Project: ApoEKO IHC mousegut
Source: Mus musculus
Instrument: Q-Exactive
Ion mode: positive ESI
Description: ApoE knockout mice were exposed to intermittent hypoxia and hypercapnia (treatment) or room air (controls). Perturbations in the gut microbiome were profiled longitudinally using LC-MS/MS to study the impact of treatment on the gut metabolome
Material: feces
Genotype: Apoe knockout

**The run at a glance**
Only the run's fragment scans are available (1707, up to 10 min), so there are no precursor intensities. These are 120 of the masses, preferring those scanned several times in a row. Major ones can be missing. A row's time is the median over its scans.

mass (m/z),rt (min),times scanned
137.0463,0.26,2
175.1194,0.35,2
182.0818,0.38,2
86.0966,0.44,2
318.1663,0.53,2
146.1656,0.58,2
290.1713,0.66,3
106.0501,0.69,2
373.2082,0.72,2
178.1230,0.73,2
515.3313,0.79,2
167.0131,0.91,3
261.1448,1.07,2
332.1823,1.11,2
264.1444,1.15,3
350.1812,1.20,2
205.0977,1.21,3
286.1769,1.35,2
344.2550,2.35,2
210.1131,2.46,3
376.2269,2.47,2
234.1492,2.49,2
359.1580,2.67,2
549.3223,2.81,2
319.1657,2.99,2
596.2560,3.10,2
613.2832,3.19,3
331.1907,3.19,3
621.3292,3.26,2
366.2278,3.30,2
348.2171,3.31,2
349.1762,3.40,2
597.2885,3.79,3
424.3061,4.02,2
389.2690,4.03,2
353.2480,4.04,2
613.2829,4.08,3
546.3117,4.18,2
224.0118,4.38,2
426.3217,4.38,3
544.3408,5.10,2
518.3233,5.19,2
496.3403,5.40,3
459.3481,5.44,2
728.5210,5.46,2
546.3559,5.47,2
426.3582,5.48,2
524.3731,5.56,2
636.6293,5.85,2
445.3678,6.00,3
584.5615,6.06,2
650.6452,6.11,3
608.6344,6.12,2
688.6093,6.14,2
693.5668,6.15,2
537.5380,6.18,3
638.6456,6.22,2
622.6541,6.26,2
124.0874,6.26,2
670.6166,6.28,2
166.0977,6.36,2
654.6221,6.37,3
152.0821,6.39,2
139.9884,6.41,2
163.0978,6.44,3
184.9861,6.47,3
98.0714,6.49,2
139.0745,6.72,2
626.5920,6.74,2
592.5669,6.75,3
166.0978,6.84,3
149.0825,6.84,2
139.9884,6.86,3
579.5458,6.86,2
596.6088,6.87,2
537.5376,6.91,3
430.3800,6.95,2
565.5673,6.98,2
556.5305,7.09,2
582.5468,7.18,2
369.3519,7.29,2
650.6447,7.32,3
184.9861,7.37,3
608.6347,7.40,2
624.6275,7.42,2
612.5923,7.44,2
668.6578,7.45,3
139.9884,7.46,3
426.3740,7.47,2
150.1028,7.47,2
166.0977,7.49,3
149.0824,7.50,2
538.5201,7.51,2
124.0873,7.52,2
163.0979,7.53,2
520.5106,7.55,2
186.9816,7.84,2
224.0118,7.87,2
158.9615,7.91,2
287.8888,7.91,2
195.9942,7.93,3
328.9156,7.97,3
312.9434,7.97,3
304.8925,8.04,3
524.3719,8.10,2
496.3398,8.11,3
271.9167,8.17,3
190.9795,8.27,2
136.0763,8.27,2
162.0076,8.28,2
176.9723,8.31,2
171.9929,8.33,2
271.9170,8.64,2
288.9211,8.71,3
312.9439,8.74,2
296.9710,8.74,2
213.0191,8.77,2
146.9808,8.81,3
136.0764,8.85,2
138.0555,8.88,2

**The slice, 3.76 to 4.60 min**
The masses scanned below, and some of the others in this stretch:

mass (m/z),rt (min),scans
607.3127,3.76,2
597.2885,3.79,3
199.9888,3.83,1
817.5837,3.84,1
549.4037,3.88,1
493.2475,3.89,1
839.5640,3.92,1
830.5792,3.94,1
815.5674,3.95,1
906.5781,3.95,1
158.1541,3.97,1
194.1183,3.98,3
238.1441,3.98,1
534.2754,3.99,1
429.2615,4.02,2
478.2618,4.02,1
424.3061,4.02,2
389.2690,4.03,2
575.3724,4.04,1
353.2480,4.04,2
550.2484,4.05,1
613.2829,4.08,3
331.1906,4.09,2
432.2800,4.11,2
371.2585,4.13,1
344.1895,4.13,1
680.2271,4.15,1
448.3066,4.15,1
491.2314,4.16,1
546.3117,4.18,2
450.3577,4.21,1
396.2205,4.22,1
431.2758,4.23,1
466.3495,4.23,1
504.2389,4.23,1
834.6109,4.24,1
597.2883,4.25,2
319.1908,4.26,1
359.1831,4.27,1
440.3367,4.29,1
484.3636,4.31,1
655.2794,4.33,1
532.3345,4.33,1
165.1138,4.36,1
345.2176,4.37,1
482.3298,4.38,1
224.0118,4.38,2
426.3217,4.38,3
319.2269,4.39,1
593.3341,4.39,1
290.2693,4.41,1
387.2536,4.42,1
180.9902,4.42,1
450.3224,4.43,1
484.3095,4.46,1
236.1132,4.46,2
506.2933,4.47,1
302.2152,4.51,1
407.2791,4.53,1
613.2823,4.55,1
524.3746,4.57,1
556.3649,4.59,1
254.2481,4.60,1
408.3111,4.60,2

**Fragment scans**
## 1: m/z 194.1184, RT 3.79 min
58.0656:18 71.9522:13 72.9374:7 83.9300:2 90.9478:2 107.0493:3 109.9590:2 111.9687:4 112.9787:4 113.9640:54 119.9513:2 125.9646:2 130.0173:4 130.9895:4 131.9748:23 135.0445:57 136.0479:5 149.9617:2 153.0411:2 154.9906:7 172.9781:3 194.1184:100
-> Ion C11H16NO2+, likely [M+H]+ of C11H15NO2; structure open.

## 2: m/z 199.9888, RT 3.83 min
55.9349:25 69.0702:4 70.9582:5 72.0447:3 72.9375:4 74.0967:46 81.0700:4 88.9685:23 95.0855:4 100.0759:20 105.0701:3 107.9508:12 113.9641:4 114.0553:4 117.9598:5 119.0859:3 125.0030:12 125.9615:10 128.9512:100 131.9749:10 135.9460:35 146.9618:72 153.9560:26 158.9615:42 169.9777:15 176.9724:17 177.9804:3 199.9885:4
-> Likely inorganic or metal-containing ion.

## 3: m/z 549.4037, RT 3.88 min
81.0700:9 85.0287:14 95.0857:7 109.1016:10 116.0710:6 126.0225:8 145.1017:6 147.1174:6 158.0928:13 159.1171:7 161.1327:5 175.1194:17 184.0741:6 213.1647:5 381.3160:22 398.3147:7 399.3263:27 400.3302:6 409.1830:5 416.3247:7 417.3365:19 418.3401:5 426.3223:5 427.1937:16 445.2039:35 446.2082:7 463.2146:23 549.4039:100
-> Best ion formula, uncertain: C30H53N4O5+.
Chance of each structure for C30H52N4O5 [M+H]+:
- Arg-DCA, CC(CCC(=O)NC(CCCNC(=N)N)C(=O)O)C1CCC2C3CCC4CC(O)CCC4(C)C3CC(O)C12C 0.16
- Arg-HDCA, CC(CCC(=O)NC(CCCNC(=N)N)C(=O)O)C1CCC2C3CC(O)C4CC(O)CCC4(C)C3CCC12C (in silico) 0.07
- Arg-UDCA, CC(CCC(=O)NC(CCCNC(=N)N)C(=O)O)C1CCC2C3C(O)CC4CC(O)CCC4(C)C3CCC12C 0.06
- none of these 0.71
Annotated peaks:
- 549.4039 C30H53N4O5+ (precursor)
- 426.3223 C24H44NO5+
- 417.3365 C27H45O3+
- 399.3263 C27H43O2+
- 381.3160 C27H41O+
- 213.1647 C16H21+
- 175.1194 C6H15N4O2+
- 161.1327 C12H17+
- 159.1171 C12H15+
- 158.0928 C6H12N3O2+
- 147.1174 C11H15+
- 145.1017 C11H13+
- 116.0710 C5H10NO2+
- 109.1016 C8H13+
- 95.0857 C7H11+
- 85.0287 C4H5O2+
- 81.0700 C6H9+

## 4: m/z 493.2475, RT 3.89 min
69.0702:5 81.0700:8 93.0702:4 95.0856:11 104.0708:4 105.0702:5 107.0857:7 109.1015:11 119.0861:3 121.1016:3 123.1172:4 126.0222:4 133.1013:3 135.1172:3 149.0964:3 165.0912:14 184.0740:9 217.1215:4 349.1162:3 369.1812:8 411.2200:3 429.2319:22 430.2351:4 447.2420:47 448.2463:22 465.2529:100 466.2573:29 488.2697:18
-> Tentative formulas, best first: C24H37N4O5S+ 0.10. Mass differences fit CO to 465.2529, CH2O2 to 447.2420, CH2O2 + H2O to 429.2319. By mass alone: 109.1015 C8H13+, 107.0857 C8H11+, 95.0856 C7H11+, 81.0700 C6H9+.

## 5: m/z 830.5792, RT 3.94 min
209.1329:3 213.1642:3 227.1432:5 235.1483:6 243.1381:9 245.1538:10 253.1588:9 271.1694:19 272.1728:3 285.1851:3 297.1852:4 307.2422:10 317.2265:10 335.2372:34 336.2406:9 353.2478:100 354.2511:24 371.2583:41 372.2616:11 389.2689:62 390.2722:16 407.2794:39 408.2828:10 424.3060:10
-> Likely 3-Dehydrocholic acid, CC(CCC(=O)O)C1CCC2C3C(O)CC4CC(=O)CCC4(C)C3CC(O)C12C or a close isomer (C24H38O5, [2M+NH4]+). Another ion of the same compound would help confirm this.
Annotated peaks:
- 424.3060 C24H42NO5+
- 407.2794 C24H39O5+
- 389.2689 C24H37O4+
- 371.2583 C24H35O3+
- 353.2478 C24H33O2+
- 335.2372 C24H31O+
- 317.2265 C24H29+
- 307.2422 C23H31+
- 271.1694 C18H23O2+
- 253.1588 C18H21O+
- 245.1538 C16H21O2+
- 243.1381 C16H19O2+
- 235.1483 C18H19+
- 227.1432 C16H19O+

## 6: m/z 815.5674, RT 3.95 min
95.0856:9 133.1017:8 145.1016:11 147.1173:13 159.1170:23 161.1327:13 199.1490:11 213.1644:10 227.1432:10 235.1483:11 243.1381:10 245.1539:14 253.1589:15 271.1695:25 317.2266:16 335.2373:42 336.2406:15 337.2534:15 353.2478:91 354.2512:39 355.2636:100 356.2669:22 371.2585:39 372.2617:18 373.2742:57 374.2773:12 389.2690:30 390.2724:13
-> By mass alone: 161.1327 C12H17+, 159.1170 C12H15+, 147.1173 C11H15+, 145.1016 C11H13+, 133.1017 C10H13+, 95.0856 C7H11+.

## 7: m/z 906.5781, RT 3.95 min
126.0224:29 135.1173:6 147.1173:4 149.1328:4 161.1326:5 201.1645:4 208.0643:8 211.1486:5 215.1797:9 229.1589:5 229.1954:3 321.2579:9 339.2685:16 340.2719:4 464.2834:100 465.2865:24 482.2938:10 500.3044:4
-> By mass alone: 161.1326 C12H17+, 135.1173 C10H15+.

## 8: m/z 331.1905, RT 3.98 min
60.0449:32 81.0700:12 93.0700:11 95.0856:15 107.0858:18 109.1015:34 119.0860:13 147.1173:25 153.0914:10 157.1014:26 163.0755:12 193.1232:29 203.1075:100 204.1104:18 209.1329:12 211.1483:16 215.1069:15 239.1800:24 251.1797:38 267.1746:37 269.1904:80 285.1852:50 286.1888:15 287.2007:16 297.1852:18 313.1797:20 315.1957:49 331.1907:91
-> Ion C20H27O4+, likely [M+H]+ of C20H26O4; structure open.
Chance of each structure for C20H26O4 [M+H]+:
- CC(C(=O)O)c1ccc2c(c1)CCC1C(C)(C(=O)O)CCCC21C 0.11
- 15-Hydroxy-7-oxodehydroabietic acid, CC(C)(O)c1ccc2c(c1)C(=O)CC1C(C)(C(=O)O)CCCC21C 0.06
- none of these 0.83
Annotated peaks:
- 331.1907 C20H27O4+ (precursor)
- 313.1797 C20H25O3+
- 287.2007 C19H27O2+
- 285.1852 C19H25O2+
- 269.1904 C19H25O+
- 267.1746 C19H23O+
- 251.1797 C19H23+
- 239.1800 C18H23+
- 215.1069 C14H15O2+
- 211.1483 C16H19+
- 209.1329 C16H17+
- 203.1075 C13H15O2+
- 193.1232 C12H17O2+
- 163.0755 C10H11O2+
- 157.1014 C12H13+
- 153.0914 C9H13O2+
- 147.1173 C11H15+
- 119.0860 C9H11+
- 109.1015 C8H13+
- 107.0858 C8H11+
- 95.0856 C7H11+
- 93.0700 C7H9+
- 81.0700 C6H9+

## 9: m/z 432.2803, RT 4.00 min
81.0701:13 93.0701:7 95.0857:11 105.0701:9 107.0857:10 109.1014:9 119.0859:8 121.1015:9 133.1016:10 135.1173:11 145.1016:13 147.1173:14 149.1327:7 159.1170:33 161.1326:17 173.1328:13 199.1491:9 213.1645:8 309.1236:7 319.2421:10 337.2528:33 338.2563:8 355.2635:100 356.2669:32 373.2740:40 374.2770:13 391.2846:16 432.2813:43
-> Best ion formula, uncertain: C24H40NaO5+. The selected precursor is its M+1 isotope peak.

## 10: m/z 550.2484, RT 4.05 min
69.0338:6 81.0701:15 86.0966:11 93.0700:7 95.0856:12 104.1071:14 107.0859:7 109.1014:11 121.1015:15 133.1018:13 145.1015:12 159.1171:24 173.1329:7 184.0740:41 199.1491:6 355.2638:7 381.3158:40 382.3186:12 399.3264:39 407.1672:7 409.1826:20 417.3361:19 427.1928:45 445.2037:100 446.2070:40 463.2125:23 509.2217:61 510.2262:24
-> By mass alone: 173.1329 C13H17+, 159.1171 C12H15+, 145.1015 C11H13+, 133.1018 C10H13+, 121.1015 C9H13+, 109.1014 C8H13+, 107.0859 C8H11+, 104.1071 C5H14NO+, 95.0856 C7H11+, 93.0700 C7H9+, 86.0966 C5H12N+, 81.0701 C6H9+, 69.0338 C4H5O+.

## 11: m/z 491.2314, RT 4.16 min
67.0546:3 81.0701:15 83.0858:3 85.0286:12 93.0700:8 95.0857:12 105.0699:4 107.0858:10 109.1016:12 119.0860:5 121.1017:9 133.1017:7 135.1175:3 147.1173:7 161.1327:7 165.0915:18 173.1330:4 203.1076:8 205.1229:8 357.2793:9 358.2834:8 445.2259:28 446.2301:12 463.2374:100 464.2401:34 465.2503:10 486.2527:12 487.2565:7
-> Mass differences fit CO to 463.2374, CH2O2 to 445.2259. By mass alone: 165.0915 C10H13O2+, 161.1327 C12H17+, 147.1173 C11H15+, 133.1017 C10H13+, 121.1017 C9H13+, 109.1016 C8H13+, 107.0858 C8H11+, 95.0857 C7H11+, 93.0700 C7H9+, 85.0286 C4H5O2+, 81.0701 C6H9+.

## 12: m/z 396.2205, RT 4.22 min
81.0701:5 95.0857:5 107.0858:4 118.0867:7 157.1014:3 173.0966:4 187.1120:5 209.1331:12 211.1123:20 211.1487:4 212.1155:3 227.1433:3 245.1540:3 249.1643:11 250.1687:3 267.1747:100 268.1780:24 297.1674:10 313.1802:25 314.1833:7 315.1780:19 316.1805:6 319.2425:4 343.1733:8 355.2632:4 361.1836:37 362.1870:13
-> Ion C21H34NO4S+, likely [M+NH4]+ of C21H30O4S; structure open.
Annotated peaks:
- 361.1836 C21H29O3S+
- 343.1733 C21H27O2S+
- 315.1780 C20H27OS+
- 313.1802 C20H25O3+
- 297.1674 C20H25S+
- 267.1747 C19H23O+
- 249.1643 C19H21+
- 211.1487 C16H19+
- 211.1123 C15H15O+
- 209.1331 C16H17+
- 187.1120 C13H15O+
- 173.0966 C12H13O+
- 107.0858 C8H11+
- 95.0857 C7H11+
- 81.0701 C6H9+

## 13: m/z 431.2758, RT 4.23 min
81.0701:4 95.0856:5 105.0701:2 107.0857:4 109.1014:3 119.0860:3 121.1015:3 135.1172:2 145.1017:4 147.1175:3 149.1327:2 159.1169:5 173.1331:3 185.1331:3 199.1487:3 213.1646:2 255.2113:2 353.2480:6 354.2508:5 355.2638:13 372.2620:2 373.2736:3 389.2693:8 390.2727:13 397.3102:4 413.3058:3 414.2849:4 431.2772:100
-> Best ion formula, uncertain: C24H40NaO5+.
Annotated peaks:
- 431.2772 C24H40NaO5+ (precursor)
- 389.2693 C24H37O4+
- 373.2736 C24H37O3+
- 355.2638 C24H35O2+
- 353.2480 C24H33O2+
- 255.2113 C19H27+
- 213.1646 C16H21+
- 199.1487 C15H19+
- 185.1331 C14H17+
- 173.1331 C13H17+
- 159.1169 C12H15+
- 149.1327 C11H17+
- 147.1175 C11H15+
- 145.1017 C11H13+
- 135.1172 C10H15+
- 121.1015 C9H13+
- 119.0860 C9H11+
- 109.1014 C8H13+
- 107.0857 C8H11+
- 105.0701 C8H9+
- 95.0856 C7H11+
- 81.0701 C6H9+

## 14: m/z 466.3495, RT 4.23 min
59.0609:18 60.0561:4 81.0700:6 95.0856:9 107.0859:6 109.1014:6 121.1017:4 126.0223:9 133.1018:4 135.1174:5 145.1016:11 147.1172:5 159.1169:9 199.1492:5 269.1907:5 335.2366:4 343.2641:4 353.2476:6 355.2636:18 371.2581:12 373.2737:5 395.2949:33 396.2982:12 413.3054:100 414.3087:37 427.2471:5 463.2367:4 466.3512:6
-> By mass alone: 159.1169 C12H15+, 145.1016 C11H13+, 135.1174 C10H15+, 109.1014 C8H13+, 107.0859 C8H11+, 95.0856 C7H11+, 81.0700 C6H9+, 59.0609 C2H7N2+.

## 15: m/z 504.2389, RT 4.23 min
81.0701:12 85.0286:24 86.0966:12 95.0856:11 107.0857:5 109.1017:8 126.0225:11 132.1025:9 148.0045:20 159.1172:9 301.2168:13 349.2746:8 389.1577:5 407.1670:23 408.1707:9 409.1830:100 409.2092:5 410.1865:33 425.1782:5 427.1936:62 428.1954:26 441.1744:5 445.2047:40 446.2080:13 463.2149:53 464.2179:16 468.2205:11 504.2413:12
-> By mass alone: 159.1172 C12H15+, 132.1025 C6H14NO2+, 109.1017 C8H13+, 107.0857 C8H11+, 95.0856 C7H11+, 86.0966 C5H12N+, 85.0286 C4H5O2+, 81.0701 C6H9+.

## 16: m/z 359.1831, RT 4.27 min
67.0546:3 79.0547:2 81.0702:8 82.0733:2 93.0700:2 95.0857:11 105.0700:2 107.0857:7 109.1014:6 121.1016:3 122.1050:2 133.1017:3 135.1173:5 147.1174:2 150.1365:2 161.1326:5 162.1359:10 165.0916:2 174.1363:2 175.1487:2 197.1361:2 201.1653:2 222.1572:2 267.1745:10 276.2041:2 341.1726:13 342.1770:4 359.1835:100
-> Mass differences fit H2O to 341.1726. By mass alone: 165.0916 C10H13O2+, 161.1326 C12H17+, 147.1174 C11H15+, 135.1173 C10H15+, 133.1017 C10H13+, 121.1016 C9H13+, 109.1014 C8H13+, 107.0857 C8H11+, 105.0700 C8H9+, 95.0857 C7H11+, 93.0700 C7H9+, 81.0702 C6H9+, 79.0547 C6H7+, 67.0546 C5H7+.

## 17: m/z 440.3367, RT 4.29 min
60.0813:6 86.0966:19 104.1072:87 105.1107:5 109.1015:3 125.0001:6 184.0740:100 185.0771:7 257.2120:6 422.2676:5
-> By mass alone: 104.1072 C5H14NO+, 86.0966 C5H12N+, 60.0813 C3H10N+.

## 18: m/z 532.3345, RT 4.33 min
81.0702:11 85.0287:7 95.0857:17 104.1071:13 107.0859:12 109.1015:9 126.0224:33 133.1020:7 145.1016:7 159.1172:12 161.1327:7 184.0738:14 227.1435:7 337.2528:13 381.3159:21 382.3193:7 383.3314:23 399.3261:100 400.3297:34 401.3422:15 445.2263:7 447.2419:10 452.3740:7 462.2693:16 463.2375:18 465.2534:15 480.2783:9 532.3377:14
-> By mass alone: 161.1327 C12H17+, 159.1172 C12H15+, 145.1016 C11H13+, 133.1020 C10H13+, 109.1015 C8H13+, 107.0859 C8H11+, 104.1071 C5H14NO+, 95.0857 C7H11+, 85.0287 C4H5O2+, 81.0702 C6H9+.

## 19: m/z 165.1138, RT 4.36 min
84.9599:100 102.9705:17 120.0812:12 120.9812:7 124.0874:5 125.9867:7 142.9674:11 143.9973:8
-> Best ion formula, uncertain: C8H13N4+. Some main peaks are unassigned, so the spectrum may be mixed.

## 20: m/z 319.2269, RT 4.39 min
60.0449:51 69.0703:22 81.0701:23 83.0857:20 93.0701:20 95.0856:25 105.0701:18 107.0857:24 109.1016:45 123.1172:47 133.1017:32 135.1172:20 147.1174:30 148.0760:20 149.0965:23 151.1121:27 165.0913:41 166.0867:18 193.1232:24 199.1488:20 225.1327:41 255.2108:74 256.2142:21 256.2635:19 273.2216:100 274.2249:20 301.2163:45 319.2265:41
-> Ion C20H31O3+, likely [M+H]+ of C20H30O3; structure open.
Chance of each structure:
- Isosteviol, CC12CCC3C(CCC4C(C)(C(=O)O)CCCC34C)(CC1=O)C2 as [M+H]+ 0.12
- Steviol, C=C1CC23CCC4C(C)(C(=O)O)CCCC4(C)C2CCC1(O)C3 as [M+H]+ 0.09
- C=C1CCC2C(C)(C(=O)O)CCCC2(C)C1CCC(=CCO)CO as [M+H-H2O]+ 0.07
- CC(C)C1=CC2(O)CCC3C(C)(C)CCCC34C(=O)OC24CC1 as [M+H]+ 0.05
- none of these 0.67
Annotated peaks:
- 319.2265 C20H31O3+ (precursor)
- 301.2163 C20H29O2+
- 273.2216 C19H29O+
- 255.2108 C19H27+
- 199.1488 C15H19+
- 193.1232 C12H17O2+
- 165.0913 C10H13O2+
- 151.1121 C10H15O+
- 149.0965 C10H13O+
- 147.1174 C11H15+
- 135.1172 C10H15+
- 133.1017 C10H13+
- 123.1172 C9H15+
- 109.1016 C8H13+
- 107.0857 C8H11+
- 105.0701 C8H9+
- 95.0856 C7H11+
- 93.0701 C7H9+
- 83.0857 C6H11+
- 81.0701 C6H9+
- 69.0703 C5H9+

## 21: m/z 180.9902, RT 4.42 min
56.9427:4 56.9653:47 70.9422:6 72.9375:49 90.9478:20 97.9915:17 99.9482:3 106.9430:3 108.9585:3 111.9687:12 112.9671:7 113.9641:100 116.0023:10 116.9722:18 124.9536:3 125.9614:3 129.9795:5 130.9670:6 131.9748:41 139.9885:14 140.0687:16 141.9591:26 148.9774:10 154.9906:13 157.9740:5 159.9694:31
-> Likely inorganic or metal-containing ion.

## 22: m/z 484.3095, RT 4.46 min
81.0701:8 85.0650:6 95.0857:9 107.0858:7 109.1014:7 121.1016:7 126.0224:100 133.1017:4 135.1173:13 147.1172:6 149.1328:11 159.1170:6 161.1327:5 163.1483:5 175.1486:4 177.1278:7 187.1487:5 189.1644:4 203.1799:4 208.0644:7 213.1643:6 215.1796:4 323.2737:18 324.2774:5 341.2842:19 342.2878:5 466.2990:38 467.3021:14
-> Taurolithocholic acid, C26H45NO5S, [M+H]+, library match (level 2). SMILES CC(CCC(=O)NCCS(=O)(=O)O)C1CCC2C3CCC4CC(O)CCC4(C)C3CCC12C.
Annotated peaks:
- 466.2990 C26H44NO4S+
- 341.2842 C24H37O+
- 323.2737 C24H35+
- 215.1796 C16H23+
- 213.1643 C16H21+
- 208.0644 C7H14NO4S+ (*C(C)CCC(=O)NCCS(=O)(=O)O)
- 203.1799 C15H23+
- 189.1644 C14H21+
- 187.1487 C14H19+
- 177.1278 C12H17O+
- 175.1486 C13H19+
- 163.1483 C12H19+
- 161.1327 C12H17+
- 159.1170 C12H15+
- 149.1328 C11H17+
- 147.1172 C11H15+
- 135.1173 C10H15+
- 133.1017 C10H13+
- 126.0224 C2H8NO3S+
- 121.1016 C9H13+
- 109.1014 C8H13+
- 107.0858 C8H11+
- 95.0857 C7H11+
- 85.0650 C5H9O+
- 81.0701 C6H9+

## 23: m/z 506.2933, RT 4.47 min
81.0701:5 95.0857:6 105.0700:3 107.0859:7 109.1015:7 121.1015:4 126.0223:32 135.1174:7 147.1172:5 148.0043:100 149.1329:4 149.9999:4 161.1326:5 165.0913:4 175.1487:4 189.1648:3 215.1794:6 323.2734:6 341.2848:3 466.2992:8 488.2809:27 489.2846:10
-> Appears at about the same time as scan 22, and together they fit one molecule, C26H45NO5S, as [M+H]+ there and [M+Na]+ here. Likely Taurolithocholic acid, CC(CCC(=O)NCCS(=O)(=O)O)C1CCC2C3CCC4CC(O)CCC4(C)C3CCC12C or a close isomer (C26H45NO5S, [M+Na]+).
Annotated peaks:
- 488.2809 C26H43NNaO4S+
- 466.2992 C26H44NO4S+
- 323.2734 C24H35+
- 215.1794 C16H23+
- 175.1487 C13H19+
- 161.1326 C12H17+
- 149.1329 C11H17+
- 148.0043 C2H7NNaO3S+
- 147.1172 C11H15+
- 135.1174 C10H15+
- 126.0223 C2H8NO3S+
- 121.1015 C9H13+
- 109.1015 C8H13+
- 107.0859 C8H11+
- 95.0857 C7H11+
- 81.0701 C6H9+

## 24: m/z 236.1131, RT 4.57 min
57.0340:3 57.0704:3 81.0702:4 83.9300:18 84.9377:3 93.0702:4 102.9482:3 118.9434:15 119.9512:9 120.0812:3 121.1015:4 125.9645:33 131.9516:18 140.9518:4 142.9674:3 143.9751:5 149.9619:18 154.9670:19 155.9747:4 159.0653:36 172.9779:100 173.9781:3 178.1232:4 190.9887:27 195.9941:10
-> Ion formula C9H18NO6+; adduct and structure open. Some main peaks are unassigned, so the spectrum may be mixed.

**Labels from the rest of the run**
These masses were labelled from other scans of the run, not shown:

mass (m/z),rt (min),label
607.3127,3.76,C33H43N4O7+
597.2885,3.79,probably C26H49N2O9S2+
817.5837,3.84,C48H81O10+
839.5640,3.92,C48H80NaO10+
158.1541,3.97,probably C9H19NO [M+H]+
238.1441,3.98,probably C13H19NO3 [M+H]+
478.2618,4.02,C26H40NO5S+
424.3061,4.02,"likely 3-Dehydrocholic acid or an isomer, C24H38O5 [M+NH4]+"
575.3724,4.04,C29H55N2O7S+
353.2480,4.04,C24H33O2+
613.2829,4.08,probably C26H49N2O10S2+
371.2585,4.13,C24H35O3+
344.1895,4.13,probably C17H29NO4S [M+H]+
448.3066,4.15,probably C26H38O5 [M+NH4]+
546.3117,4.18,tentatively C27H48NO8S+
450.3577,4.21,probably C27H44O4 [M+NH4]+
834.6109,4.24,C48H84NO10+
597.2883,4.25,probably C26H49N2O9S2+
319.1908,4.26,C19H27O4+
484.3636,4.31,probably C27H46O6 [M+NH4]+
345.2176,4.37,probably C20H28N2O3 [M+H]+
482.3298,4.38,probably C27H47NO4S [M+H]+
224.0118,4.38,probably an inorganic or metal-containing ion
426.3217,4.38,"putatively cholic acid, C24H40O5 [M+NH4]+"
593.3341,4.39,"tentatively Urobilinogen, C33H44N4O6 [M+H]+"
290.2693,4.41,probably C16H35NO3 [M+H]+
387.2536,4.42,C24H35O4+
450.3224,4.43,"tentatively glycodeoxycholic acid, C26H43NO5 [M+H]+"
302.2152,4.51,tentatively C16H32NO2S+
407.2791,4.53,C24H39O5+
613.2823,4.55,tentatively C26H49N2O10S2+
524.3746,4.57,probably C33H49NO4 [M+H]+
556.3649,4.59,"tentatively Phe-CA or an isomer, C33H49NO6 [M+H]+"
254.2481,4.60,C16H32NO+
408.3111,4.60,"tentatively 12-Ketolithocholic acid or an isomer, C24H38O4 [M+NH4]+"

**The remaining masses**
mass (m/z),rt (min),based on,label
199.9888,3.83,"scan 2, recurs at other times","probably an inorganic or metal-containing ion (perhaps background, or a peak's tail)"
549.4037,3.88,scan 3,tentatively C30H53N4O5+
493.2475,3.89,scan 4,unknown
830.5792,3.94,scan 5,"likely 3-Dehydrocholic acid or an isomer, C24H38O5 [2M+NH4]+"
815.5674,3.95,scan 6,unknown
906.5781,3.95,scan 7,unknown
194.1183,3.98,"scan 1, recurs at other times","probably C11H15NO2 [M+H]+ (perhaps background, or a peak's tail)"
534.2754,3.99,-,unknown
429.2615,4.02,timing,probably [M+Na]+ of the molecule that gives 424.3061 (likely 3-Dehydrocholic acid or an isomer)
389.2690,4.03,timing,probably [M+H-H2O]+ of the molecule that gives 424.3061 (likely 3-Dehydrocholic acid or an isomer)
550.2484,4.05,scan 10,unknown
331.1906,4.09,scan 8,probably C20H26O4 [M+H]+
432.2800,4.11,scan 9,perhaps an isotope peak of C24H40NaO5+
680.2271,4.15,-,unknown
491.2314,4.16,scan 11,unknown
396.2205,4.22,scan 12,probably C21H30O4S [M+NH4]+
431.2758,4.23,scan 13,tentatively C24H40NaO5+
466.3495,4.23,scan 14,unknown
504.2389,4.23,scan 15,unknown
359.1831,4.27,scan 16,unknown
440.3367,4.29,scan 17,unknown
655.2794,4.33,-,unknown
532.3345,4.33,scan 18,unknown
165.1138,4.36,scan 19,tentatively C8H13N4+ (the spectrum may be mixed)
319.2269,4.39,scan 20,probably C20H30O3 [M+H]+
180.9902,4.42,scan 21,probably an inorganic or metal-containing ion
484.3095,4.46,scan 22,"putatively Taurolithocholic acid, C26H45NO5S [M+H]+"
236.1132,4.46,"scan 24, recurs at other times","probably C9H18NO6+ (the spectrum may be mixed) (perhaps background, or a peak's tail)"
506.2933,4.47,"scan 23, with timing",probably [M+Na]+ of the molecule that gives 484.3095 (putatively Taurolithocholic acid)

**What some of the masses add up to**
- At 4.02 min, 3 masses probably come from one molecule, likely 3-Dehydrocholic acid or an isomer (C24H38O5): 424.3061 [M+NH4]+, 429.2615 [M+Na]+ and 389.2690 [M+H-H2O]+.
- At 4.46 min, 2 masses probably come from one molecule, putatively Taurolithocholic acid (C26H45NO5S): 484.3095 [M+H]+ and 506.2933 [M+Na]+.